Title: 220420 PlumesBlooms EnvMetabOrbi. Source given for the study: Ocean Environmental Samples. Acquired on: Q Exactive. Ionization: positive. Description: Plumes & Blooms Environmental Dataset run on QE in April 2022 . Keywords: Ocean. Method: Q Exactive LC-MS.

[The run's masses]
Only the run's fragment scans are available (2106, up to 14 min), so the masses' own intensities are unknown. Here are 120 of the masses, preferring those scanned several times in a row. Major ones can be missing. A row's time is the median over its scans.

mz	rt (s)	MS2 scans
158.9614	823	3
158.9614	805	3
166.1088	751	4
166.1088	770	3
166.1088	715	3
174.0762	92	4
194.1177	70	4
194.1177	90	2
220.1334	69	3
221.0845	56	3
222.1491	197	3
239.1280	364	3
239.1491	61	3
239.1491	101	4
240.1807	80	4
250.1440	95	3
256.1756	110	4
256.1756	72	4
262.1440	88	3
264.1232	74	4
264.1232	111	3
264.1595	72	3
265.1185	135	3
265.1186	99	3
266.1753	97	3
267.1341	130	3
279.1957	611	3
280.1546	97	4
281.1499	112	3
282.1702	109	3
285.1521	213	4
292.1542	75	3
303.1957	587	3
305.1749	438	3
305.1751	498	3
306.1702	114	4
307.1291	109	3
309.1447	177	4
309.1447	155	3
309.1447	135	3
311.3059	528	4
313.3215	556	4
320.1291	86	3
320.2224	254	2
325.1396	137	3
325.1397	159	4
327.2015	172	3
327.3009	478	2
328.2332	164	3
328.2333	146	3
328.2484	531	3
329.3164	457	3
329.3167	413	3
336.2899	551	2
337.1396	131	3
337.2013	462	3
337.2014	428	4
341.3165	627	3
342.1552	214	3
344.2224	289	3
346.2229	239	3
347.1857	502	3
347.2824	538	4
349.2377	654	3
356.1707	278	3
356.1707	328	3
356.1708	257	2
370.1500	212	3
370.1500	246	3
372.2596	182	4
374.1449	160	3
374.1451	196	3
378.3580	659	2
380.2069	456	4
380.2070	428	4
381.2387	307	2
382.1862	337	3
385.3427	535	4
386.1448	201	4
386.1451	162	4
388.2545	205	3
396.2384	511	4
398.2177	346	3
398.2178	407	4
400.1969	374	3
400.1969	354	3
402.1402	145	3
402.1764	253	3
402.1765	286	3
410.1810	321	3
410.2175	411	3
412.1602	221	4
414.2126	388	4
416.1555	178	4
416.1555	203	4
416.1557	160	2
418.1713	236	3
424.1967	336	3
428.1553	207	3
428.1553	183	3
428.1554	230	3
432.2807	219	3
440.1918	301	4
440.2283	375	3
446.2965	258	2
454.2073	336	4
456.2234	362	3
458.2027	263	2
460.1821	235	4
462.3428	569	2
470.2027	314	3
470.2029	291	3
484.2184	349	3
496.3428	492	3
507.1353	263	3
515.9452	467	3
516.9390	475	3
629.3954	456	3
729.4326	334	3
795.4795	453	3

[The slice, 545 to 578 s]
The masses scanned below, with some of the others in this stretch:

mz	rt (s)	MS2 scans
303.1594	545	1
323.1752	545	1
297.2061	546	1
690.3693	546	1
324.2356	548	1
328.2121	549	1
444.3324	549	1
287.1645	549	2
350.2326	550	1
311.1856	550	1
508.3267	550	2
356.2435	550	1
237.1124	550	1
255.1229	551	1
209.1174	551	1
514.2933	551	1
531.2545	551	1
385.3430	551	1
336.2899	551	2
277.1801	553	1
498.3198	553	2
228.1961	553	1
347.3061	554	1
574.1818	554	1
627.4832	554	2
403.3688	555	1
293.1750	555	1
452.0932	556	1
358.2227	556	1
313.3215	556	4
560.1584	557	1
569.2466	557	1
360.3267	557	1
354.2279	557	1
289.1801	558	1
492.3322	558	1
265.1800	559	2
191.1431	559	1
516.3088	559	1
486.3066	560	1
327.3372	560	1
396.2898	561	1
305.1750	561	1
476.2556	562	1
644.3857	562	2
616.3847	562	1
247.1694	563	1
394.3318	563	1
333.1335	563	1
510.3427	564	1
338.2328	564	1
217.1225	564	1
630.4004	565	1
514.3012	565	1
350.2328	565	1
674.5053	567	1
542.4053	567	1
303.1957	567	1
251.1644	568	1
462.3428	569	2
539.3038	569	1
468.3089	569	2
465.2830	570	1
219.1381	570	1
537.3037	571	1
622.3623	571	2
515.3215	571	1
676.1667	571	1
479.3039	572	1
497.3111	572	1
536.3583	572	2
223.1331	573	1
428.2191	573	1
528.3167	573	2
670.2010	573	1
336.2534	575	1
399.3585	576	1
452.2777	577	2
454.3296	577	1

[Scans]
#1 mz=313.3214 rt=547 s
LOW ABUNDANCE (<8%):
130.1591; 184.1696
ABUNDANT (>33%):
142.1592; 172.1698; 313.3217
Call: Ion C19H41N2O+, likely [M+H]+ of C19H40N2O; structure open. (p = 1.00). Class: Carboxylic acids and derivatives.
Ranked candidates for C19H40N2O [M+H]+: 0.10 CCCCCCCCNCCC(=O)NCCCCCCCC (in silico); 0.90 something else
Assigned peaks: 142.1592 C9H20N+; 172.1698 C10H22NO+; 313.3217 C19H41N2O+ precursor

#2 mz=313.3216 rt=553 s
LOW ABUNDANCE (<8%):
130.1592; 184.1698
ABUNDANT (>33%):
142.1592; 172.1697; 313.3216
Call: Ion C19H41N2O+, likely [M+H]+ of C19H40N2O; structure open. (p = 1.00).
Ranked candidates for C19H40N2O [M+H]+: 0.10 CCCCCCCCNCCC(=O)NCCCCCCCC (in silico); 0.90 something else
Assigned peaks: 142.1592 C9H20N+; 172.1697 C10H22NO+; 313.3216 C19H41N2O+ precursor

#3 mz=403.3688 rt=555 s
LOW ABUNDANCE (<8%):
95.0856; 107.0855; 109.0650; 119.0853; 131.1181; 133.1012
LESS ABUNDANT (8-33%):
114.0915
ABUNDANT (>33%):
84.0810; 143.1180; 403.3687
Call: Ion C26H47N2O+, likely [M+H]+ of C26H46N2O; structure open. (p = 0.93). Class: Prenol lipids.
Ranked candidates for C26H46N2O [M+H]+: 0.10 CC(=O)NCCCCNCC=C(C)CCC=C(C)CCC=C(C)CCC=C(C)C (in silico); 0.03 C=C1CCC2C(C)(C)CCCC2(C)C1CCC(C)=CCNCCCCNC(C)=O (in silico); 0.87 something else
Assigned peaks: 84.0810 C5H10N+; 95.0856 C7H11+; 107.0855 C8H11+; 109.0650 C7H9O+; 114.0915 C6H12NO+; 119.0853 C9H11+; 131.1181 C6H15N2O+; 133.1012 C10H13+; 143.1180 C7H15N2O+; 403.3687 C26H47N2O+ precursor

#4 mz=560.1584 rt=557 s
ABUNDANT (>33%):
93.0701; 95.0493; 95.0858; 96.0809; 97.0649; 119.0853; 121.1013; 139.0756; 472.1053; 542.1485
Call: Losses from the precursor: H2O to 542.1485. Formula candidates: C27H30NO10S+ 0.64. Under C27H30NO10S+: peaks explained: 542.1485 C27H28NO9S+, 472.1053 C23H22NO8S+, 139.0756 C8H11O2+, 121.1013 C9H13+, 119.0853 C9H11+, 97.0649 C6H9O+, 96.0809 C6H10N+, 95.0858 C7H11+, 95.0493 C6H7O+, 93.0701 C7H9+. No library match.

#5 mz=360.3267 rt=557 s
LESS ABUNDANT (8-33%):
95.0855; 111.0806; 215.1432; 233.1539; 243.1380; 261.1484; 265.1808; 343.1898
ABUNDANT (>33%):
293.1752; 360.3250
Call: Best ion formula, uncertain: C24H42NO+. The call may need more than this one scan. Much of the strong signal is not assigned to this ion.

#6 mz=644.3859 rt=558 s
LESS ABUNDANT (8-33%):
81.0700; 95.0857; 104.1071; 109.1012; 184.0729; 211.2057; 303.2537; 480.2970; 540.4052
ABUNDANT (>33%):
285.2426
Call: The ion is C29H58NO14+. (p = 1.00). Class: Glycerolipids.
Assigned peaks: 81.0700 C6H9+; 95.0857 C7H11+; 109.1012 C8H13+; 211.2057 C14H27O+; 285.2426 C17H33O3+; 303.2537 C17H35O4+; 480.2970 C26H42NO7+

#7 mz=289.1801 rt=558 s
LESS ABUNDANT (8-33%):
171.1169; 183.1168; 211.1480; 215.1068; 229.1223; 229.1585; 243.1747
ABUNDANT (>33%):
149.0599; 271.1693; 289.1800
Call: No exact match. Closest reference: 3,8,12,16-tetramethyl-7,18-dioxatricyclo[13.3.0.06,8]octadeca-2,11,15-trien-17-one, CC1=CCCC2(C)OC2CCC(C)=CC2OC(=O)C(C)=C2CC1 ([M+H]+ 317.2111), shifted by -28.0313 (-C2H4). Likely C18H24O3, observed as [M+H]+. Treat the relationship as a lead only.
Assigned peaks: 149.0599 C9H9O2+; 171.1169 C13H15+; 183.1168 C14H15+; 211.1480 C16H19+; 229.1585 C16H21O+; 243.1747 C17H23O+; 271.1693 C18H23O2+; 289.1800 C18H25O3+ precursor

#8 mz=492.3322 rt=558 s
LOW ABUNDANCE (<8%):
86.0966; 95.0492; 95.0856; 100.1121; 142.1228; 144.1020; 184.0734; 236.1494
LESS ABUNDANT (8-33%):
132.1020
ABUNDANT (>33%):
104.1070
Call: The ion is C28H46NO6+. (p = 0.99).
Assigned peaks: 86.0966 C5H12N+; 104.1070 C5H14NO+; 132.1020 C6H14NO2+; 236.1494 C10H22NO5+

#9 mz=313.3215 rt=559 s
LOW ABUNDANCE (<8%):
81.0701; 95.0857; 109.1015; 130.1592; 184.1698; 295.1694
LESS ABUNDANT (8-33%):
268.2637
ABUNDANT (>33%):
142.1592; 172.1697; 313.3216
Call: Ion C19H41N2O+, likely [M+H]+ of C19H40N2O; structure open. (p = 0.94). Class: Carboxylic acids and derivatives.
Assigned peaks: 142.1592 C9H20N+; 172.1697 C10H22NO+; 184.1698 C11H22NO+; 268.2637 C17H34NO+; 313.3216 C19H41N2O+ precursor

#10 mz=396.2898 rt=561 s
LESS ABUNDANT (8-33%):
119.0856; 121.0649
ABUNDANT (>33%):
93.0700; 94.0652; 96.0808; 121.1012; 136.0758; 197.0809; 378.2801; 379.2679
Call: The ion is C26H38NO2+. (p = 0.99).
Assigned peaks: 93.0700 C7H9+; 94.0652 C6H8N+; 96.0808 C6H10N+; 119.0856 C9H11+; 121.0649 C8H9O+; 121.1012 C9H13+; 136.0758 C8H10NO+; 378.2801 C26H36NO+

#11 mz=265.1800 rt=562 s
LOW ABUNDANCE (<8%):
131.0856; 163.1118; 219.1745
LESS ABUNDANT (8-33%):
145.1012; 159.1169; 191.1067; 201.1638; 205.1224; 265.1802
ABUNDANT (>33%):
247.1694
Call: The ion is C16H25O3+. (p = 1.00).
Assigned peaks: 131.0856 C10H11+; 145.1012 C11H13+; 159.1169 C12H15+; 191.1067 C12H15O2+; 201.1638 C15H21+; 205.1224 C13H17O2+; 219.1745 C15H23O+; 247.1694 C16H23O2+; 265.1802 C16H25O3+ precursor

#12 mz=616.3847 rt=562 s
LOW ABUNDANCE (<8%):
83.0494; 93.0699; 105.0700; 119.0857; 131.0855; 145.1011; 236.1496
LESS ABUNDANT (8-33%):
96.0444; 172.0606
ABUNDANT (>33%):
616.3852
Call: Best ion formula, uncertain: C35H54NO8+. (p = 0.86).
Assigned peaks: 83.0494 C5H7O+; 93.0699 C7H9+; 96.0444 C5H6NO+; 105.0700 C8H9+; 119.0857 C9H11+; 131.0855 C10H11+; 145.1011 C11H13+; 172.0606 C7H10NO4+; 236.1496 C10H22NO5+; 616.3852 C35H54NO8+ precursor

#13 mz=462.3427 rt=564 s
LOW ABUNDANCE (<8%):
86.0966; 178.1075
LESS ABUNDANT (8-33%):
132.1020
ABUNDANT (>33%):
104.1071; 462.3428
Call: The ion is C24H48NO7+. (p = 0.90).
Assigned peaks: 104.1071 C5H14NO+; 132.1020 C6H14NO2+; 178.1075 C7H16NO4+; 462.3428 C24H48NO7+ precursor

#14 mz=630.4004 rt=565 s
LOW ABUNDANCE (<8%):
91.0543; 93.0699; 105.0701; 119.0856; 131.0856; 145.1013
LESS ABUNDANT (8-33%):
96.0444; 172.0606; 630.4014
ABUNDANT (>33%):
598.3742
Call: Best ion formula, uncertain: C36H56NO8+. (p = 0.88).
Assigned peaks: 91.0543 C7H7+; 93.0699 C7H9+; 96.0444 C5H6NO+; 105.0701 C8H9+; 119.0856 C9H11+; 131.0856 C10H11+; 145.1013 C11H13+; 172.0606 C7H10NO4+; 598.3742 C35H52NO7+; 630.4014 C36H56NO8+ precursor

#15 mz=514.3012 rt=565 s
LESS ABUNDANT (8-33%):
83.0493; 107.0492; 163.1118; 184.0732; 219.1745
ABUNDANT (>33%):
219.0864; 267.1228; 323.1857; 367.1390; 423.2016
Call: Ion C26H44NO9+, likely [M+NH4]+ of C26H40O9; structure open. (p = 0.97). Class: Benzene and substituted derivatives.
Ranked candidates for C26H40O9 [M+NH4]+: 0.17 CC(C)(C)c1cc(CCC(=O)OCC(CO)(CO)COC(=O)CCC(=O)O)cc(C(C)(C)C)c1O (in silico); 0.83 something else
Assigned peaks: 83.0493 C5H7O+; 107.0492 C7H7O+; 163.1118 C11H15O+; 219.0864 C9H15O6+; 219.1745 C15H23O+; 267.1228 C14H19O5+; 323.1857 C18H27O5+

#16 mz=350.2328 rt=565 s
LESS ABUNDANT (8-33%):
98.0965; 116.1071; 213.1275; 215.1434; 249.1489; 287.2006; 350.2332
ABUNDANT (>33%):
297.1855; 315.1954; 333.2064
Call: The ion is C20H32NO4+. (p = 1.00).
Assigned peaks: 215.1434 C15H19O+; 249.1489 C15H21O3+; 287.2006 C19H27O2+; 297.1855 C20H25O2+; 315.1954 C20H27O3+; 333.2064 C20H29O4+; 350.2332 C20H32NO4+ precursor

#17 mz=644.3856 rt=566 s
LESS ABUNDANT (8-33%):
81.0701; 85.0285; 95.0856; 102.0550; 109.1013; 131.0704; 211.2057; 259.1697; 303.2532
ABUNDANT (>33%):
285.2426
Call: The ion is C29H58NO14+. (p = 0.99). Class: Glycerolipids.
Assigned peaks: 81.0701 C6H9+; 85.0285 C4H5O2+; 95.0856 C7H11+; 109.1013 C8H13+; 131.0704 C6H11O3+; 211.2057 C14H27O+; 259.1697 C17H23O2+; 285.2426 C17H33O3+; 303.2532 C17H35O4+

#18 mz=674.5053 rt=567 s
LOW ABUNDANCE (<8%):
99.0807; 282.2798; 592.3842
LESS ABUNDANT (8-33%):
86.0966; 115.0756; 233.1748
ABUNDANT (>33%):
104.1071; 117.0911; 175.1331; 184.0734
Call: By mass alone: 117.0911 C6H13O2+, 115.0756 C6H11O2+, 104.1071 C5H14NO+, 99.0807 C6H11O+, 86.0966 C5H12N+. Commonly read as 104.1071 (choline), though other structures fit. No formula scored well. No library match.

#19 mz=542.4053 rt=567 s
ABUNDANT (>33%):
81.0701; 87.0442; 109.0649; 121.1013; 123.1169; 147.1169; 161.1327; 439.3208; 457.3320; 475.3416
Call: The ion is C30H56NO7+. (p = 0.99).
Assigned peaks: 81.0701 C6H9+; 87.0442 C4H7O2+; 109.0649 C7H9O+; 121.1013 C9H13+; 123.1169 C9H15+; 147.1169 C11H15+; 161.1327 C12H17+; 439.3208 C29H43O3+; 457.3320 C29H45O4+; 475.3416 C29H47O5+

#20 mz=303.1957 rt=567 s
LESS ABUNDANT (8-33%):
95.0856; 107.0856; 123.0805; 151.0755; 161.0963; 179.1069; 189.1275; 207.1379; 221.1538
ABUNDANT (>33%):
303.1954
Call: The ion is C19H27O3+. (p = 1.00).
Assigned peaks: 95.0856 C7H11+; 107.0856 C8H11+; 123.0805 C8H11O+; 151.0755 C9H11O2+; 161.0963 C11H13O+; 179.1069 C11H15O2+; 189.1275 C13H17O+; 207.1379 C13H19O2+; 221.1538 C14H21O2+; 303.1954 C19H27O3+ precursor

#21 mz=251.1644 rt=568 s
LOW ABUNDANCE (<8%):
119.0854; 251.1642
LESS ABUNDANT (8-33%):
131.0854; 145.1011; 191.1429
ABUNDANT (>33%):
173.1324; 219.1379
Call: Ion C15H23O3+, likely [M+H]+ of C15H22O3; structure open. (p = 0.96).
Ranked candidates for C15H22O3 [M+H]+: 0.06 C=C1C2CCC(C)(C)C1CCC(=O)C2C(=O)OC; 0.04 3-(2-adamantyl)-2-(methoxymethyl)prop-2-enoic acid, COCC(=CC1C2CC3CC(C2)CC1C3)C(=O)O; 0.90 something else
Assigned peaks: 131.0854 C10H11+; 145.1011 C11H13+; 173.1324 C13H17+; 191.1429 C13H19O+; 219.1379 C14H19O2+; 251.1642 C15H23O3+ precursor

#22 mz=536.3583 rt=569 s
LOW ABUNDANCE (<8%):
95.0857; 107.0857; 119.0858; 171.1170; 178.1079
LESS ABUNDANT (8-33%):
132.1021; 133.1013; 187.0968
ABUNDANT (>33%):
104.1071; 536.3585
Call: The ion is C30H50NO7+. (p = 0.99).
Assigned peaks: 95.0857 C7H11+; 104.1071 C5H14NO+; 107.0857 C8H11+; 119.0858 C9H11+; 132.1021 C6H14NO2+; 133.1013 C10H13+; 171.1170 C13H15+; 178.1079 C7H16NO4+; 187.0968 C9H15O4+; 536.3585 C30H50NO7+ precursor

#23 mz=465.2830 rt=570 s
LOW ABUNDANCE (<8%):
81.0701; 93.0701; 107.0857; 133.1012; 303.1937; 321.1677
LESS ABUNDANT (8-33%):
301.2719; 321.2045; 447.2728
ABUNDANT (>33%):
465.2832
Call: Ion C24H42NaO7+, likely [M+Na]+ of C24H42O7; structure open. (p = 0.93).
Assigned peaks: 81.0701 C6H9+; 93.0701 C7H9+; 107.0857 C8H11+; 133.1012 C10H13+; 303.1937 C17H28NaO3+; 321.1677 C16H26NaO5+; 321.2045 C17H30NaO4+; 447.2728 C24H40NaO6+; 465.2832 C24H42NaO7+ precursor

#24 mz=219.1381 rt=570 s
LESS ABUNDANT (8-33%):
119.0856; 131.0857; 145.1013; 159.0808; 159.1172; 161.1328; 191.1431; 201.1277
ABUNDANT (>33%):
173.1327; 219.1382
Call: The ion is C14H19O2+. (p = 1.00).
Assigned peaks: 119.0856 C9H11+; 131.0857 C10H11+; 145.1013 C11H13+; 159.0808 C11H11O+; 159.1172 C12H15+; 161.1328 C12H17+; 173.1327 C13H17+; 191.1431 C13H19O+; 201.1277 C14H17O+; 219.1382 C14H19O2+ precursor

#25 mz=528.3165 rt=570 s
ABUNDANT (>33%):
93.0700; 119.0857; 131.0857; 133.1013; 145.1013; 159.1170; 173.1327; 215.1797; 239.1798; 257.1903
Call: Best ion formula, uncertain: C27H46NO9+. (p = 0.60).
Assigned peaks: 93.0700 C7H9+; 119.0857 C9H11+; 131.0857 C10H11+; 133.1013 C10H13+; 145.1013 C11H13+; 159.1170 C12H15+; 173.1327 C13H17+; 215.1797 C16H23+; 239.1798 C18H23+; 257.1903 C18H25O+

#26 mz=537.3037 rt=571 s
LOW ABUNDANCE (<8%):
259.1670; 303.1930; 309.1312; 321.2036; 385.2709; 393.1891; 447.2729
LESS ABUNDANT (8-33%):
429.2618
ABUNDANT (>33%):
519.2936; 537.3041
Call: Ion C27H46NaO9+, likely [M+Na]+ of C27H46O9; structure open. (p = 0.97).
Assigned peaks: 259.1670 C15H24NaO2+; 303.1930 C17H28NaO3+; 309.1312 C14H22NaO6+; 321.2036 C17H30NaO4+; 385.2709 C23H38NaO3+; 393.1891 C19H30NaO7+; 429.2618 C24H38NaO5+; 447.2729 C24H40NaO6+; 519.2936 C27H44NaO8+; 537.3041 C27H46NaO9+ precursor

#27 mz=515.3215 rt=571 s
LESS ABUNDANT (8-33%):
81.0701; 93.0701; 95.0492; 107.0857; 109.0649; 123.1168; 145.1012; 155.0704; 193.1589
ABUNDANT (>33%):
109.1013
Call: Appears at about the same time as scan 26, and together they fit one molecule, C27H46O9, as [M+Na]+ there and [M+H]+ here. That would make the ion C27H47O9+.
Assigned peaks: 81.0701 C6H9+; 93.0701 C7H9+; 95.0492 C6H7O+; 107.0857 C8H11+; 109.0649 C7H9O+; 109.1013 C8H13+; 123.1168 C9H15+; 145.1012 C11H13+; 155.0704 C8H11O3+; 193.1589 C13H21O+

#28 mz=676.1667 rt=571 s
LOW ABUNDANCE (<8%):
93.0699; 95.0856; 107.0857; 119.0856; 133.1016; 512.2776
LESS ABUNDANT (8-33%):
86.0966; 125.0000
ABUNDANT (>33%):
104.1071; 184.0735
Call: By mass alone: 104.1071 C5H14NO+, 86.0966 C5H12N+. Commonly read as 104.1071 (choline), though other structures fit. Formula candidates: C34H30NO14+ 0.57. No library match.

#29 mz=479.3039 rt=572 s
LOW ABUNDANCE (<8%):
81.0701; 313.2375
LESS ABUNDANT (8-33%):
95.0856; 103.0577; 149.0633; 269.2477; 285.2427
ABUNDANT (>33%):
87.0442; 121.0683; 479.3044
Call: Formula candidates: C24H47O7S+ 0.84. Top candidate: [M+H]+ of C24H46O7S. Under C24H47O7S+: fragment formulas: 313.2375 C18H33O4+, 285.2427 C17H33O3+, 269.2477 C17H33O2+, 149.0633 C6H13O2S+, 121.0683 C5H13OS+, 103.0577 C5H11S+, 95.0856 C7H11+, 87.0442 C4H7O2+, 81.0701 C6H9+. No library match.

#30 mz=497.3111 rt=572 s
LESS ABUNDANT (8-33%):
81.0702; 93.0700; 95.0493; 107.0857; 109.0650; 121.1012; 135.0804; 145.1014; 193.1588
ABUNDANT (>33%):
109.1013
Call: The ion is C27H45O8+. (p = 0.98).
Assigned peaks: 81.0702 C6H9+; 93.0700 C7H9+; 95.0493 C6H7O+; 107.0857 C8H11+; 109.0650 C7H9O+; 109.1013 C8H13+; 121.1012 C9H13+; 135.0804 C9H11O+; 145.1014 C11H13+; 193.1588 C13H21O+

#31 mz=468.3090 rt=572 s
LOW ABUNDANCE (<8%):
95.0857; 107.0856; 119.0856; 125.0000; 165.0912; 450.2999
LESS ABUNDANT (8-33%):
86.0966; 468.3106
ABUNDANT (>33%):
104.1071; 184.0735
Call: Fragments are those of a lysophosphatidylcholine. Mass fits LPC 14:0, C22H46NO7P, as [M+H]+.
Assigned peaks: 86.0966 C5H12N+; 95.0857 C7H11+; 104.1071 C5H14NO+; 107.0856 C8H11+; 119.0856 C9H11+; 125.0000 C2H6O4P+; 165.0912 C10H13O2+; 184.0735 C5H15NO4P+; 468.3106 C22H47NO7P+ precursor

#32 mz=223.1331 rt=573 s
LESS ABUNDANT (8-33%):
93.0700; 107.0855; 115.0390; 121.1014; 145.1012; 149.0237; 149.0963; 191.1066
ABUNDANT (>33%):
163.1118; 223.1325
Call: The ion is C13H19O3+. (p = 1.00).
Assigned peaks: 93.0700 C7H9+; 107.0855 C8H11+; 115.0390 C5H7O3+; 121.1014 C9H13+; 145.1012 C11H13+; 149.0963 C10H13O+; 163.1118 C11H15O+; 191.1066 C12H15O2+; 223.1325 C13H19O3+ precursor

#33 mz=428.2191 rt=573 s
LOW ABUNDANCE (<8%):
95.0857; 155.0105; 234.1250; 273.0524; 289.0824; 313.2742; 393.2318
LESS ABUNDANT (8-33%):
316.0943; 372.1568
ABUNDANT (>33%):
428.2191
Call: Likely metal adduct ion. (p = 0.66)

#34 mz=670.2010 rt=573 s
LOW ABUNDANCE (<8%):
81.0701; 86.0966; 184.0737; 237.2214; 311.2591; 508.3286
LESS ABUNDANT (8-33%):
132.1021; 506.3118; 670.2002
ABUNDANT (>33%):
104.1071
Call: By mass alone: 132.1021 C6H14NO2+, 104.1071 C5H14NO+. Commonly read as 104.1071 (choline), though other structures fit. No formula scored well. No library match.

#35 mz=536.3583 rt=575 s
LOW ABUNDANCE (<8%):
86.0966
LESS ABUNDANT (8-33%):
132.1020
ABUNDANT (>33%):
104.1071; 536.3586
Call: [M+H]+ of C30H49NO7; probably LDGCC 20:5, CCC=CCC=CCC=CCC=CCC=CCCCC(=O)OCC(O)COC(OCC[N+](C)(C)C)C(=O)[O-] or a near isomer. A better scan would help confirm this. (p = 0.72).
Ranked candidates for C30H49NO7 [M+H]+: 0.22 LDGCC 20:5, CCC=CCC=CCC=CCC=CCC=CCCCC(=O)OCC(O)COC(OCC[N+](C)(C)C)C(=O)[O-]; 0.78 something else
Assigned peaks: 104.1071 C5H14NO+; 132.1020 C6H14NO2+; 536.3586 C30H50NO7+ precursor

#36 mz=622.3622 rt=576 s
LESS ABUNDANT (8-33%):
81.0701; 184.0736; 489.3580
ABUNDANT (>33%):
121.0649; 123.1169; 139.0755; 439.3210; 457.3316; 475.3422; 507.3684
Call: Best ion formula, uncertain: C30H56NO10S+. (p = 0.75).
Assigned peaks: 81.0701 C6H9+; 121.0649 C8H9O+; 123.1169 C9H15+; 139.0755 C8H11O2+; 439.3210 C29H43O3+; 457.3316 C29H45O4+; 475.3422 C29H47O5+

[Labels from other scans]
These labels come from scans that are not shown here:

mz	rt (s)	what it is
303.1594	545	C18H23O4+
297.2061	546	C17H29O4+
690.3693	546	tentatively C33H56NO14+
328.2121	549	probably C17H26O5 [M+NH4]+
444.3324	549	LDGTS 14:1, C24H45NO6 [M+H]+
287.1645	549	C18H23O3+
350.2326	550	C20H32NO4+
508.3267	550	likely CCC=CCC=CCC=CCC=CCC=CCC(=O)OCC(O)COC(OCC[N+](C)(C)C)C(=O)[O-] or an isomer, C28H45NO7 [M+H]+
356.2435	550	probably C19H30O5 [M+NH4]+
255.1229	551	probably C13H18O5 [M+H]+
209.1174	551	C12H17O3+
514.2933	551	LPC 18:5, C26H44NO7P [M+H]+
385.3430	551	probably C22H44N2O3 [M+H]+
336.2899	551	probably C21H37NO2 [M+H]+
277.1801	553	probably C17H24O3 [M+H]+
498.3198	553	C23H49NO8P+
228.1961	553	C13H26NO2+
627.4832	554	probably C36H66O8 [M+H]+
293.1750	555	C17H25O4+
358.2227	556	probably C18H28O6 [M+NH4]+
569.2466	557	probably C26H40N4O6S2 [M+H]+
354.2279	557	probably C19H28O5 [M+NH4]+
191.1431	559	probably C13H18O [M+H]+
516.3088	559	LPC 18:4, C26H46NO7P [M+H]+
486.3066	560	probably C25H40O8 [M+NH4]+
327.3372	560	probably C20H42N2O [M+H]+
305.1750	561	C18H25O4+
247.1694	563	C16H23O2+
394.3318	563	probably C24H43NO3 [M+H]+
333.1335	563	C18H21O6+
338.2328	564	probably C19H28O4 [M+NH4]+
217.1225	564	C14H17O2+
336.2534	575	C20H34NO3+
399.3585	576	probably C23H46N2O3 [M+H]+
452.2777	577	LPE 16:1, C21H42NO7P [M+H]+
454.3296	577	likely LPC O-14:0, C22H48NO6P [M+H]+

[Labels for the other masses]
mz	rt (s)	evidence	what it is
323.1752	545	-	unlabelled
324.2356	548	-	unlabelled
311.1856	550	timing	probably [M+H]+ of the molecule that gives 328.2121 (C17H26O5)
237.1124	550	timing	probably [M+H-H2O]+ of the molecule that gives 255.1229 (C13H18O5)
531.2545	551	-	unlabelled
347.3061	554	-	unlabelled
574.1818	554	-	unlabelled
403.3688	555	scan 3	probably C26H46N2O [M+H]+
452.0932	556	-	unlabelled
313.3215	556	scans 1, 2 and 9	probably C19H40N2O [M+H]+
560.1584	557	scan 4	unlabelled
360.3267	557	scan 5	tentatively C24H42NO+ (the spectrum may be mixed)
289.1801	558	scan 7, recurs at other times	probably C18H24O3 [M+H]+ (perhaps background, or a peak's tail)
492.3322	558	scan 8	C28H46NO6+
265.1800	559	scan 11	C16H25O3+
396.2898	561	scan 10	C26H38NO2+
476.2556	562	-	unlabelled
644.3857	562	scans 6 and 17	C29H58NO14+
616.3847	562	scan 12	tentatively C35H54NO8+
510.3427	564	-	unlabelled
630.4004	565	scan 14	tentatively C36H56NO8+
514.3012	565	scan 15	probably C26H40O9 [M+NH4]+
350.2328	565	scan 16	C20H32NO4+
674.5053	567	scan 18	unlabelled
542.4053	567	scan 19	C30H56NO7+
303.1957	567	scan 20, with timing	probably [M+H-H2O]+ of the molecule that gives 338.2328 (C19H28O4)
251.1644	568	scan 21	probably C15H22O3 [M+H]+
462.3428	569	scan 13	C24H48NO7+
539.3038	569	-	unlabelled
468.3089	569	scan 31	LPC 14:0, C22H46NO7P [M+H]+
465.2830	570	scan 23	probably C24H42O7 [M+Na]+
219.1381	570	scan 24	C14H19O2+
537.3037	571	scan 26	probably C27H46O9 [M+Na]+
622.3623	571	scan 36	tentatively C30H56NO10S+
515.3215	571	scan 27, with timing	probably [M+H]+ of the molecule that gives 537.3037 (C27H46O9)
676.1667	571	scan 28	unlabelled
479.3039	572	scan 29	unlabelled
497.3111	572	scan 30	C27H45O8+
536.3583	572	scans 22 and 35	likely LDGCC 20:5 or an isomer, C30H49NO7 [M+H]+
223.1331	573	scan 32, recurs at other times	C13H19O3+ (perhaps background, or a peak's tail)
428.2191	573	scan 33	probably a metal adduct ion
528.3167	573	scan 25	tentatively C27H46NO9+
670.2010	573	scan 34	unlabelled

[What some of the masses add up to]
- At 549 s, 2 masses probably come from one molecule, C17H26O5: 328.2121 [M+NH4]+ and 311.1856 [M+H]+.
- At 551 s, 2 masses probably come from one molecule, C13H18O5: 255.1229 [M+H]+ and 237.1124 [M+H-H2O]+.
- At 564 s, 2 masses probably come from one molecule, C19H28O4: 338.2328 [M+NH4]+ and 303.1957 [M+H-H2O]+.
- At 571 s, 2 masses probably come from one molecule, C27H46O9: 537.3037 [M+Na]+ and 515.3215 [M+H]+.